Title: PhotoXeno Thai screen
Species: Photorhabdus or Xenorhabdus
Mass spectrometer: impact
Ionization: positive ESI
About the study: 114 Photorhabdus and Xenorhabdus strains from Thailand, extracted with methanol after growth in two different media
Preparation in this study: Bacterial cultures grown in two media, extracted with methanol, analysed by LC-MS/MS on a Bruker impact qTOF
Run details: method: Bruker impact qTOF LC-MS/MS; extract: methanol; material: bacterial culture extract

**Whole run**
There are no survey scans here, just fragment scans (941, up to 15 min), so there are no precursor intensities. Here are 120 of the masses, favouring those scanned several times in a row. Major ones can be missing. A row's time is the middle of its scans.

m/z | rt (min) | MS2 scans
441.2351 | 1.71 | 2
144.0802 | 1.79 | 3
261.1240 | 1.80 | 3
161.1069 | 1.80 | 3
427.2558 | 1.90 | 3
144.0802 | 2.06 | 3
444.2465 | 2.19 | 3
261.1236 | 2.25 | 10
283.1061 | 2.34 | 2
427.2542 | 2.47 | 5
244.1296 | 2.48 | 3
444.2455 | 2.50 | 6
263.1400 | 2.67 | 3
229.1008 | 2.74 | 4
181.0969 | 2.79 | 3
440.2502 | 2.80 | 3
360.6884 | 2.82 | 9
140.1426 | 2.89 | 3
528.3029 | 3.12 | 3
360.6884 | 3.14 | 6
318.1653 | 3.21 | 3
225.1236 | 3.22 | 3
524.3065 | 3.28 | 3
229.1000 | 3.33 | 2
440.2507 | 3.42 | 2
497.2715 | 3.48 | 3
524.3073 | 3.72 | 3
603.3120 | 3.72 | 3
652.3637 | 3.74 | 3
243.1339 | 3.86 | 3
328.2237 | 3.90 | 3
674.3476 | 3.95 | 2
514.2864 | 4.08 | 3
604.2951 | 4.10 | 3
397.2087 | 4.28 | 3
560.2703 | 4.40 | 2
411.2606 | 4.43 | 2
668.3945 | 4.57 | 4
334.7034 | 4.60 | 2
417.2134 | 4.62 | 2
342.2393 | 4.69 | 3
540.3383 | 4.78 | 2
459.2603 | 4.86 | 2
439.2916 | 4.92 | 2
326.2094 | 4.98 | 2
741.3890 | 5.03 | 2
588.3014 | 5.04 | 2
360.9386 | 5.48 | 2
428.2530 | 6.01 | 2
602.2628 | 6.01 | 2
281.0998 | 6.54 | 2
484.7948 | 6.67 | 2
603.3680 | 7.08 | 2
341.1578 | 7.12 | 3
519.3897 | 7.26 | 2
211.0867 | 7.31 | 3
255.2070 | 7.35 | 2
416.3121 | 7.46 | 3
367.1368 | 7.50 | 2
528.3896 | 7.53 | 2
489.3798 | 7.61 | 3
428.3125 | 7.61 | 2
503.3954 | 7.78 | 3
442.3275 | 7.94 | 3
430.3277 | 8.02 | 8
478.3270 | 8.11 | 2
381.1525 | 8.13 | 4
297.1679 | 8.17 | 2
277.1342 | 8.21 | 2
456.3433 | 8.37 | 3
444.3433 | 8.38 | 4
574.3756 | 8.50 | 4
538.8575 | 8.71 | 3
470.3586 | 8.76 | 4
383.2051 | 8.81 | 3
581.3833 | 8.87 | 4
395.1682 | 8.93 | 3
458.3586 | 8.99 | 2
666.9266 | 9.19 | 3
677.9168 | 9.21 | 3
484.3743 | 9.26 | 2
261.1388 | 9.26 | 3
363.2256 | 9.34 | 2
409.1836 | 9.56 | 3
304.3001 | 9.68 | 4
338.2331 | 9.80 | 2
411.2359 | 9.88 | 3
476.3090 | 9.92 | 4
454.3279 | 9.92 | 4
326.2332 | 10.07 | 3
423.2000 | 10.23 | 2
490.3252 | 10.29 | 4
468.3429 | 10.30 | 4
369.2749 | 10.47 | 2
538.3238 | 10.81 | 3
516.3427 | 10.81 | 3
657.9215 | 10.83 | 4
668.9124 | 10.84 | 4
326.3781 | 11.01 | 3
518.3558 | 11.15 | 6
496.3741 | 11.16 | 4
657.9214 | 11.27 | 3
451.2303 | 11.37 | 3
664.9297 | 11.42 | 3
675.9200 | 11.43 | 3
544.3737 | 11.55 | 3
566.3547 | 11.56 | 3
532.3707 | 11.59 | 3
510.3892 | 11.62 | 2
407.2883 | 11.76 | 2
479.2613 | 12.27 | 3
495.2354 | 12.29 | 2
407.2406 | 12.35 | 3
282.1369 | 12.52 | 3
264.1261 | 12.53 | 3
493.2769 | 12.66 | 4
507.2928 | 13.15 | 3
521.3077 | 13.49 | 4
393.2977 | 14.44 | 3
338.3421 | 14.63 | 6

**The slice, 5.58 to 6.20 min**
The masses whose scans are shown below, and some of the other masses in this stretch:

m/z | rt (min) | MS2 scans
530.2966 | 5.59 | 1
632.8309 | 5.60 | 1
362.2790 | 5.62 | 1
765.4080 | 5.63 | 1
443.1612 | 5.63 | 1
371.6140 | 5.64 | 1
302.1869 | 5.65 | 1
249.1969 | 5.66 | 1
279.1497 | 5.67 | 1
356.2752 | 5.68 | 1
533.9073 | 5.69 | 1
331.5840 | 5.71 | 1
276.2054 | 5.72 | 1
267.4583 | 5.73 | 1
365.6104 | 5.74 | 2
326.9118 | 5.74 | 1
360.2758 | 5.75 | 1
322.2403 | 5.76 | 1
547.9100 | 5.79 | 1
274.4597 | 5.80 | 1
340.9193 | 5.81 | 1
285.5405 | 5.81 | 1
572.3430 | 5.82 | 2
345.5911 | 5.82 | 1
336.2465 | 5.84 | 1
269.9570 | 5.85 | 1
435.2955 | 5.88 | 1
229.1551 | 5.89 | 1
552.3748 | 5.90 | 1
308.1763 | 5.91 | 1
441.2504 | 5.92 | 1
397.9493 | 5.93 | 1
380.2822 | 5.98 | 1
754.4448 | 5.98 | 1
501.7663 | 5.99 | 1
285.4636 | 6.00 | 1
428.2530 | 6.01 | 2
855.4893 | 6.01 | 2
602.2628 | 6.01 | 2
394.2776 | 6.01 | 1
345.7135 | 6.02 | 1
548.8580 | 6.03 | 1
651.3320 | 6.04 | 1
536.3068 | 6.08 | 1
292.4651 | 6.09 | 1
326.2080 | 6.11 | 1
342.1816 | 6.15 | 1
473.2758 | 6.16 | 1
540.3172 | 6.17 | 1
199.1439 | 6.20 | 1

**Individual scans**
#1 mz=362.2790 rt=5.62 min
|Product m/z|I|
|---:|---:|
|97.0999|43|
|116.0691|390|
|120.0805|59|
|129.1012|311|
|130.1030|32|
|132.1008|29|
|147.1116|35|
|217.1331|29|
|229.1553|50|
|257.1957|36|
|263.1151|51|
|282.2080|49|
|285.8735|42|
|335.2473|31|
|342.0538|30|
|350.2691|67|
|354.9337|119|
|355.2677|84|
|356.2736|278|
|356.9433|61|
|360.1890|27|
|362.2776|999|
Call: Low-mass fragments fit 116.0691 C5H10NO2+, 97.0999 C7H13+. No confident formula. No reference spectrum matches.

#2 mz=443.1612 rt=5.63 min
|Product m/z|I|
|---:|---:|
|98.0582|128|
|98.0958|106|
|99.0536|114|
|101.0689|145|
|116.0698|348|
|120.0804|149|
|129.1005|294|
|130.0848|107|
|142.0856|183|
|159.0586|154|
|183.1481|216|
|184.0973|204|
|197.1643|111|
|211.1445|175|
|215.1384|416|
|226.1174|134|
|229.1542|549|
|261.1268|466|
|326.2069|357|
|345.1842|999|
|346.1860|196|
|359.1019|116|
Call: C16H32N2O8PS+; most likely C16H31N2O8PS as [M+H]+. No structure assigned. Confidence 0.83. Likely class: Carboxylic acids and derivatives. This scan alone may not settle the call.
Annotated peaks:
  m/z 98.0582 C5H8NO+
  m/z 98.0958 C6H12N+
  m/z 99.0536 C4H7N2O+
  m/z 101.0689 C4H9N2O+
  m/z 116.0698 C5H10NO2+
  m/z 130.0848 C6H12NO2+
  m/z 142.0856 C7H12NO2+
  m/z 159.0586 C6H11N2OS+
  m/z 183.1481 C10H19N2O+
  m/z 197.1643 C11H21N2O+
  m/z 215.1384 C10H19N2O3+
  m/z 226.1174 C8H21NO4P+
  m/z 261.1268 C11H21N2O3S+ loss of C5H11O5P
  m/z 345.1842 C16H29N2O4S+ loss of H3PO4
Possible structures for C16H31N2O8PS [M+H]+ (probability):
  CCCCC(=O)SCCNC(=O)CCNC(=O)C(O)C(C)(C)COP(=O)(O)O (in silico) 10%
  CC(C)CC(=O)SCCNC(=O)CCNC(=O)C(O)C(C)(C)COP(=O)(O)O (in silico) 4%
  something else 86%

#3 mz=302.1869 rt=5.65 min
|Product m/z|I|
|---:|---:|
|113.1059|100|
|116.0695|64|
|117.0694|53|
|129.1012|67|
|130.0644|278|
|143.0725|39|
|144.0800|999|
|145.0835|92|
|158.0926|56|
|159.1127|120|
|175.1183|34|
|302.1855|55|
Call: Low-mass fragments fit 116.0695 C5H10NO2+, 113.1059 C6H13N2+. Formula candidates: C15H29NO3P+ 0.27. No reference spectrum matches.

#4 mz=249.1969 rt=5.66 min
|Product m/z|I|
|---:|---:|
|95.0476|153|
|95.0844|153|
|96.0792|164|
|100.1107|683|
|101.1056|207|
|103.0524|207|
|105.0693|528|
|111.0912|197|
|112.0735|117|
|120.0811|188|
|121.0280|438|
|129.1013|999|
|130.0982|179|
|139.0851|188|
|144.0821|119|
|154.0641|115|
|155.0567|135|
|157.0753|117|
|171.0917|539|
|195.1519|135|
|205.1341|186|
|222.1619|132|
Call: Low-mass fragments fit 101.1056 C5H13N2+, 100.1107 C6H14N+. No confident formula. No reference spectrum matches.

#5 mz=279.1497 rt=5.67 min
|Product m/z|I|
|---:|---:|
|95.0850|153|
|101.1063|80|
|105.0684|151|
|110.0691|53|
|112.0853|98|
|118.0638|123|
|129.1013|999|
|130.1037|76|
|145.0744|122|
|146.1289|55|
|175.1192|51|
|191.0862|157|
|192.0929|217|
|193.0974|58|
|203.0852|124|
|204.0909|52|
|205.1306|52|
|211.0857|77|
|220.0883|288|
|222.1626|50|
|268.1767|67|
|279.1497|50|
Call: Low-mass fragments fit 146.1289 C6H16N3O+, 101.1063 C5H13N2+. Formula candidates: C18H19N2O+ 0.19. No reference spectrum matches.

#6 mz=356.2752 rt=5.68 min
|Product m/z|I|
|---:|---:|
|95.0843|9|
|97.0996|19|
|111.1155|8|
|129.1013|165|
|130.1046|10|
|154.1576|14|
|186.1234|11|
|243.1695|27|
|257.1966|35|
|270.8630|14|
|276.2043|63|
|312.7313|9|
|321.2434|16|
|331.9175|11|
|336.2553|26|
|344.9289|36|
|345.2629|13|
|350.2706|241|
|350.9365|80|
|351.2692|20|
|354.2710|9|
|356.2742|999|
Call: Low-mass fragments fit 154.1576 C10H20N+, 97.0996 C7H13+. No confident formula. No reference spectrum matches.

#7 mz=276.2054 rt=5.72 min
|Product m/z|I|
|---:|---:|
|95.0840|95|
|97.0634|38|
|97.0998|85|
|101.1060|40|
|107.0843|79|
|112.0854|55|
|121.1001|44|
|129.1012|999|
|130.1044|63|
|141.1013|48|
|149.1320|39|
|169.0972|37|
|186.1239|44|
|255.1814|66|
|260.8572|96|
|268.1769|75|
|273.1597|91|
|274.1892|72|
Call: Low-mass fragments fit 97.0998 C7H13+. Formula candidates: C16H26N3O+ 0.38. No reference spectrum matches.

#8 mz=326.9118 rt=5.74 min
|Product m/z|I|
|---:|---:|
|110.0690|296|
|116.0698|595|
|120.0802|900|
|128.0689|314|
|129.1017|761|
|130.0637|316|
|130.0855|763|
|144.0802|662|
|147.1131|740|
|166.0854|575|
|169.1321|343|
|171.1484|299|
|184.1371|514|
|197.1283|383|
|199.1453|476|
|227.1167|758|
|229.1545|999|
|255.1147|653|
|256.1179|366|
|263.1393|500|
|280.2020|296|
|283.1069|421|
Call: Low-mass fragments fit 116.0698 C5H10NO2+. No confident formula. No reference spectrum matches.

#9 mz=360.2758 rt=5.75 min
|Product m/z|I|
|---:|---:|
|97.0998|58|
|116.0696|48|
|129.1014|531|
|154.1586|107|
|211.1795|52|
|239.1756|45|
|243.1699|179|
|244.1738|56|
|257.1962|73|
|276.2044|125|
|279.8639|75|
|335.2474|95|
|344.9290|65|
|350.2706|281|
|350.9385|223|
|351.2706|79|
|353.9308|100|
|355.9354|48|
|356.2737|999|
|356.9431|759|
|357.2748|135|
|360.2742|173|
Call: Low-mass fragments fit 154.1586 C10H20N+, 97.0998 C7H13+. No confident formula. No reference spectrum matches.

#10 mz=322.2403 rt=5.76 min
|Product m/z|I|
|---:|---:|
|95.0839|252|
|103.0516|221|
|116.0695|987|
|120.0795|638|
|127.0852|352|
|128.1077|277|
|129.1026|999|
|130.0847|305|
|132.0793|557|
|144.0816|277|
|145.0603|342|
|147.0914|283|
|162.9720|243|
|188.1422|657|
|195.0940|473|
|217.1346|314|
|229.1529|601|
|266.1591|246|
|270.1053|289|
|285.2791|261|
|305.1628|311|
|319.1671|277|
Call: Low-mass fragments fit 128.1077 C7H14NO+, 116.0695 C5H10NO2+. No confident formula. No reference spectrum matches.

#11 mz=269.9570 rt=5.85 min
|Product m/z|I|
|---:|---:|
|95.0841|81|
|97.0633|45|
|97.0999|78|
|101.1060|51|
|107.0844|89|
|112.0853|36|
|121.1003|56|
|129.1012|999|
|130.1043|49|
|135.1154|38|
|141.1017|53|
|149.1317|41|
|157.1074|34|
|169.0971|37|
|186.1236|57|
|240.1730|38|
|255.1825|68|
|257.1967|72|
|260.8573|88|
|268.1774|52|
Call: No confident formula. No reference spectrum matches.

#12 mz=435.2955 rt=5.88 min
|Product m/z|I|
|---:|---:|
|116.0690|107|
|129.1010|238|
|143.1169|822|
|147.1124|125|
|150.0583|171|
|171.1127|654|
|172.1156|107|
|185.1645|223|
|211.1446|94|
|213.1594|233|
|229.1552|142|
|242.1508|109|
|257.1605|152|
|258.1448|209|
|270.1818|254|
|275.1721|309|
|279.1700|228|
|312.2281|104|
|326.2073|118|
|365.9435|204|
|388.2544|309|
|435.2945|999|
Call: Low-mass fragments fit 116.0690 C5H10NO2+. No confident formula. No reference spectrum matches.

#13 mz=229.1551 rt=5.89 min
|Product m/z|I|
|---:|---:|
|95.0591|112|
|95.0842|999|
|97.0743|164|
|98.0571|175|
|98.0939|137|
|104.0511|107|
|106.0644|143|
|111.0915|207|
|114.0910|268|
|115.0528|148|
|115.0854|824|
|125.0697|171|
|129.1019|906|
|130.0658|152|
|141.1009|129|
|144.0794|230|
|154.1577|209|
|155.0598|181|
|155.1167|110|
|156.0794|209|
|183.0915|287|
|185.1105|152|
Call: Low-mass fragments fit 154.1577 C10H20N+, 115.0854 C5H11N2O+, 111.0915 C6H11N2+. Formula candidates: C11H21N2O3+ 0.09. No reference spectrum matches.

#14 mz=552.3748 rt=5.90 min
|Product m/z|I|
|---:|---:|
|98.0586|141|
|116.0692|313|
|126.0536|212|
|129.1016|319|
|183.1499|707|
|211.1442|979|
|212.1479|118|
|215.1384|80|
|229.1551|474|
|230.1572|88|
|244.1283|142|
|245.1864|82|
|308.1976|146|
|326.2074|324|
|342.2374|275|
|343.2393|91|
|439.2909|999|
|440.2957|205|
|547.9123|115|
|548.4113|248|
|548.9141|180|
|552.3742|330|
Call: C28H50N5O6+; most likely C28H49N5O6 as [M+H]+. No structure assigned. Confidence 0.91.
Annotated peaks:
  m/z 98.0586 C5H8NO+
  m/z 116.0692 C5H10NO2+
  m/z 126.0536 C6H8NO2+
  m/z 183.1499 C10H19N2O+
  m/z 215.1384 C10H19N2O3+
  m/z 244.1283 C10H18N3O4+
  m/z 308.1976 C16H26N3O3+
  m/z 326.2074 C16H28N3O4+
  m/z 552.3742 C28H50N5O6+ (precursor)
Possible structures for C28H49N5O6 [M+H]+ (probability):
  CCC(C)C(N)C(=O)N1CCCC1C(=O)NC(C(=O)N1CCCC1C(=O)NC(C(=O)O)C(C)CC)C(C)CC (in silico) 9%
  CC(C)CC(N)C(=O)N1CCCC1C(=O)N1CCCC1C(=O)NC(CC(C)C)C(=O)NC(CC(C)C)C(=O)O 4%
  something else 87%

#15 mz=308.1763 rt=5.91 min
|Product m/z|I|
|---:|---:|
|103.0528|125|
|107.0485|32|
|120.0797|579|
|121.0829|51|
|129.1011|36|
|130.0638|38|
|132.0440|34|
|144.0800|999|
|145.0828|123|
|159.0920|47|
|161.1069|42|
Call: C19H22N3O+; most likely C19H21N3O as [M+H]+. No structure assigned. Confidence 0.98. Likely class: Carboxylic acids and derivatives.
Annotated peaks:
  m/z 103.0528 C8H7+
  m/z 144.0800 C10H10N+ loss of C9H12N2O
  m/z 159.0920 C10H11N2+ loss of C9H11NO
  m/z 161.1069 C10H13N2+ loss of C9H9NO
Possible structures for C19H21N3O [M+H]+ (probability):
  2-amino-N-[2-(1H-indol-3-yl)ethyl]-3-phenylpropanamide, NC(Cc1ccccc1)C(=O)NCCc1c[nH]c2ccccc12 (in silico) 21%
  something else 79%

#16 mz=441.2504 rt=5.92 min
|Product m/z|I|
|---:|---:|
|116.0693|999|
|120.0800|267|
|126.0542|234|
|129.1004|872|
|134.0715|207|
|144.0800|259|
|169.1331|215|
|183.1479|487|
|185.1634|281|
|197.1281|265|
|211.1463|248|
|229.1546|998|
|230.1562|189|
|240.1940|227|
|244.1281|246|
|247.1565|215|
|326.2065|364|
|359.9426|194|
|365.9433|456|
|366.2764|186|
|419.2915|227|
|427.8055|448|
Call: Low-mass fragments fit 116.0693 C5H10NO2+. Formula candidates: C29H33N2O2+ 0.09. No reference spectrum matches.

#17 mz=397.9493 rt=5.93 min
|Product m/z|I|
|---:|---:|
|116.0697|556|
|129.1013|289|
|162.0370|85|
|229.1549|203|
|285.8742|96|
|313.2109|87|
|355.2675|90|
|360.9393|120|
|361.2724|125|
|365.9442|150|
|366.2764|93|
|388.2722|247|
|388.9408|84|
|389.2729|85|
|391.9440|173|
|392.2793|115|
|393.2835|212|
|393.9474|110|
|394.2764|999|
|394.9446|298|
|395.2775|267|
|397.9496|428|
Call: Low-mass fragments fit 116.0697 C5H10NO2+. No confident formula. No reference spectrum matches.

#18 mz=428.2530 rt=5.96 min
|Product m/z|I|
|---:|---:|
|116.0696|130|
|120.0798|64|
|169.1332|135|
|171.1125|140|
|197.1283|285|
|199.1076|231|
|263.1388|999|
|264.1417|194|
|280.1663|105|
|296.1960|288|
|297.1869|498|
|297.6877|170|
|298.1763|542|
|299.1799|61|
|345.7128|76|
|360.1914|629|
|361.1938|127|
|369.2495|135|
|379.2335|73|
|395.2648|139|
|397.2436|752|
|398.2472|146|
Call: Mass differences fit C5H8 to 360.1914. Low-mass fragments fit 116.0696 C5H10NO2+. No confident formula. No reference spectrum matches.

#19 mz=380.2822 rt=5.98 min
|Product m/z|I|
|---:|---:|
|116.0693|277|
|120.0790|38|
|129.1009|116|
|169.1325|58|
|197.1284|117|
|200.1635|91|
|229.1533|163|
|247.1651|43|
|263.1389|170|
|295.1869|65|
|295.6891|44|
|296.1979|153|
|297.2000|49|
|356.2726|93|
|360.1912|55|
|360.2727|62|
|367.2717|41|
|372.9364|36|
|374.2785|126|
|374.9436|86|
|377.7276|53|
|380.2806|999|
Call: Mass differences fit HF to 360.2727. Low-mass fragments fit 116.0693 C5H10NO2+. No confident formula. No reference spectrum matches.

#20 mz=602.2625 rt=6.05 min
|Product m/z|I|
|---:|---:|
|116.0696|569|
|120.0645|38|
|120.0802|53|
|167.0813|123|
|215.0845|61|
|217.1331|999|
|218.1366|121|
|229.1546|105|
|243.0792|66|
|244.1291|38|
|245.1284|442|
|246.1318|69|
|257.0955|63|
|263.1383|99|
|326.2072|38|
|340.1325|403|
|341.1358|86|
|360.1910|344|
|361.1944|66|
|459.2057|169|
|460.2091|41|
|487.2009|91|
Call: C29H40N5O7S+; most likely C29H39N5O7S as [M+H]+. No structure assigned. Confidence 0.97.
Annotated peaks:
  m/z 116.0696 C5H10NO2+
  m/z 167.0813 C8H11N2O2+
  m/z 487.2009 C24H31N4O5S+ loss of C5H9NO2
Possible structures for C29H39N5O7S [M+H]+ (probability):
  CSCCC(NC(=O)C1CCC(=O)N1)C(=O)N1CCCC1C(=O)NC(Cc1ccccc1)C(=O)N1CCCC1C(=O)O (in silico) 22%
  something else 78%

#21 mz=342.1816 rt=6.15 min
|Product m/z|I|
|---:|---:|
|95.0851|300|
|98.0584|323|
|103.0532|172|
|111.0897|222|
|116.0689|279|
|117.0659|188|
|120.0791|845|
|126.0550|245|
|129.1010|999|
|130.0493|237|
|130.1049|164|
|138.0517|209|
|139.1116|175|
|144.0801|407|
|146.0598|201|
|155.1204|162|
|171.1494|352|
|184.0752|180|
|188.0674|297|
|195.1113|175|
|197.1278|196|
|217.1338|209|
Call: Low-mass fragments fit 144.0801 C10H10N+, 116.0689 C5H10NO2+. Formula candidates: C16H28N3O3S+ 0.25. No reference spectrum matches.

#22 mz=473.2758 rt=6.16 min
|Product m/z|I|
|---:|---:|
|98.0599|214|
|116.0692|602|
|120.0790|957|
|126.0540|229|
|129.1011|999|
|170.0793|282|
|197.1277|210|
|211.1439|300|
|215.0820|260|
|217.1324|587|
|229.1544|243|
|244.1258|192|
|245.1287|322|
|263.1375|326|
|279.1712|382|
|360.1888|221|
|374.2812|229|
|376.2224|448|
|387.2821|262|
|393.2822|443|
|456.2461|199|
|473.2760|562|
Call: Mass differences fit NH3 to 456.2461. Low-mass fragments fit 116.0692 C5H10NO2+. Formula candidates: C22H41N4O5S+ 0.27. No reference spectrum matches.

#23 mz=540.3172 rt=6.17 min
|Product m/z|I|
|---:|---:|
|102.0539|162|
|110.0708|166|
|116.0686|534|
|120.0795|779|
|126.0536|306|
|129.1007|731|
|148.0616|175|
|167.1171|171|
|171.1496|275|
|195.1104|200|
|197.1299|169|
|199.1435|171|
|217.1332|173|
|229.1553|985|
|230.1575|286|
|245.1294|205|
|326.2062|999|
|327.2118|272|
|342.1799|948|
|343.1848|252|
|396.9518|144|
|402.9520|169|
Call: Tentative composition C29H42N5O5+. Confidence 0.65.
Annotated peaks:
  m/z 102.0539 C4H8NO2+
  m/z 110.0708 C5H8N3+
  m/z 116.0686 C5H10NO2+
  m/z 126.0536 C6H8NO2+
  m/z 148.0616 C6H6N5+
  m/z 167.1171 C9H15N2O+
  m/z 171.1496 C9H19N2O+
  m/z 195.1104 C10H15N2O2+
  m/z 197.1299 C15H17+
  m/z 199.1435 C10H19N2O2+
  m/z 217.1332 C13H17N2O+
  m/z 342.1799 C19H24N3O3+ loss of C10H18N2O2

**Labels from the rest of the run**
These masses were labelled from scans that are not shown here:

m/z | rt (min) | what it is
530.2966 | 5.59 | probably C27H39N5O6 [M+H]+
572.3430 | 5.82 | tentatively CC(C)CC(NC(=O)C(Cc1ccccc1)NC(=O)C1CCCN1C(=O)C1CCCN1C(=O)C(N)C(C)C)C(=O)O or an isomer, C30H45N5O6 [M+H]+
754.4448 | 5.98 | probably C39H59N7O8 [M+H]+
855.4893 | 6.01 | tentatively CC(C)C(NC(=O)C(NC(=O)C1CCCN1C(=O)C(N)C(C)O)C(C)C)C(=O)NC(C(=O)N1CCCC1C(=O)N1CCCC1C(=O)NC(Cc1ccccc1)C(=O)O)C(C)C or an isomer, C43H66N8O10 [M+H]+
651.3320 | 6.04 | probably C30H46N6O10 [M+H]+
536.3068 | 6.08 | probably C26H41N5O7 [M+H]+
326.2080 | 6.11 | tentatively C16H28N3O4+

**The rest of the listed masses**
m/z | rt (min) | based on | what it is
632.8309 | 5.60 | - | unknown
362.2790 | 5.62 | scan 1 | unknown
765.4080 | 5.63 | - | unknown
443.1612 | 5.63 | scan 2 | probably C16H31N2O8PS [M+H]+
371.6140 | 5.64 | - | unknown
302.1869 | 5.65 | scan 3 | unknown
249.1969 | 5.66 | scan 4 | unknown
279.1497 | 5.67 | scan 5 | unknown
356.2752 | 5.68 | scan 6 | unknown
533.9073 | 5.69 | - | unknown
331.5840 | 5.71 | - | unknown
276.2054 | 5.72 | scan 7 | unknown
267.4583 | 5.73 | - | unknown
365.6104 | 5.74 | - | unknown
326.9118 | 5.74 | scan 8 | unknown
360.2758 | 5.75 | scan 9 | unknown
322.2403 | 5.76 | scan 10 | unknown
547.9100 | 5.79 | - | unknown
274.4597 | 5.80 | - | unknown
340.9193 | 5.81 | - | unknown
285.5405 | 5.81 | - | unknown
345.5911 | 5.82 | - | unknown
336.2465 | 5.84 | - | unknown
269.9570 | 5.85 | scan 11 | unknown
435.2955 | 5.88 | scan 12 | unknown
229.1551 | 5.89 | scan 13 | unknown
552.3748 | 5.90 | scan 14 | probably C28H49N5O6 [M+H]+
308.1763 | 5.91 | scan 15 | probably C19H21N3O [M+H]+
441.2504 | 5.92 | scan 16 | unknown
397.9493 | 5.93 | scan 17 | unknown
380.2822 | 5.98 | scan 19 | unknown
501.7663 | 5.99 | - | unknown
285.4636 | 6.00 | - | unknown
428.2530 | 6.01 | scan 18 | unknown
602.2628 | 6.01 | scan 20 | probably C29H39N5O7S [M+H]+
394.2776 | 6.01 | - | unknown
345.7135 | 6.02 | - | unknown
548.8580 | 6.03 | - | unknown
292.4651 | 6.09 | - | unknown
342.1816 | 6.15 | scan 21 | unknown
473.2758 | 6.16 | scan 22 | unknown
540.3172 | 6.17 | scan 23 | tentatively C29H42N5O5+
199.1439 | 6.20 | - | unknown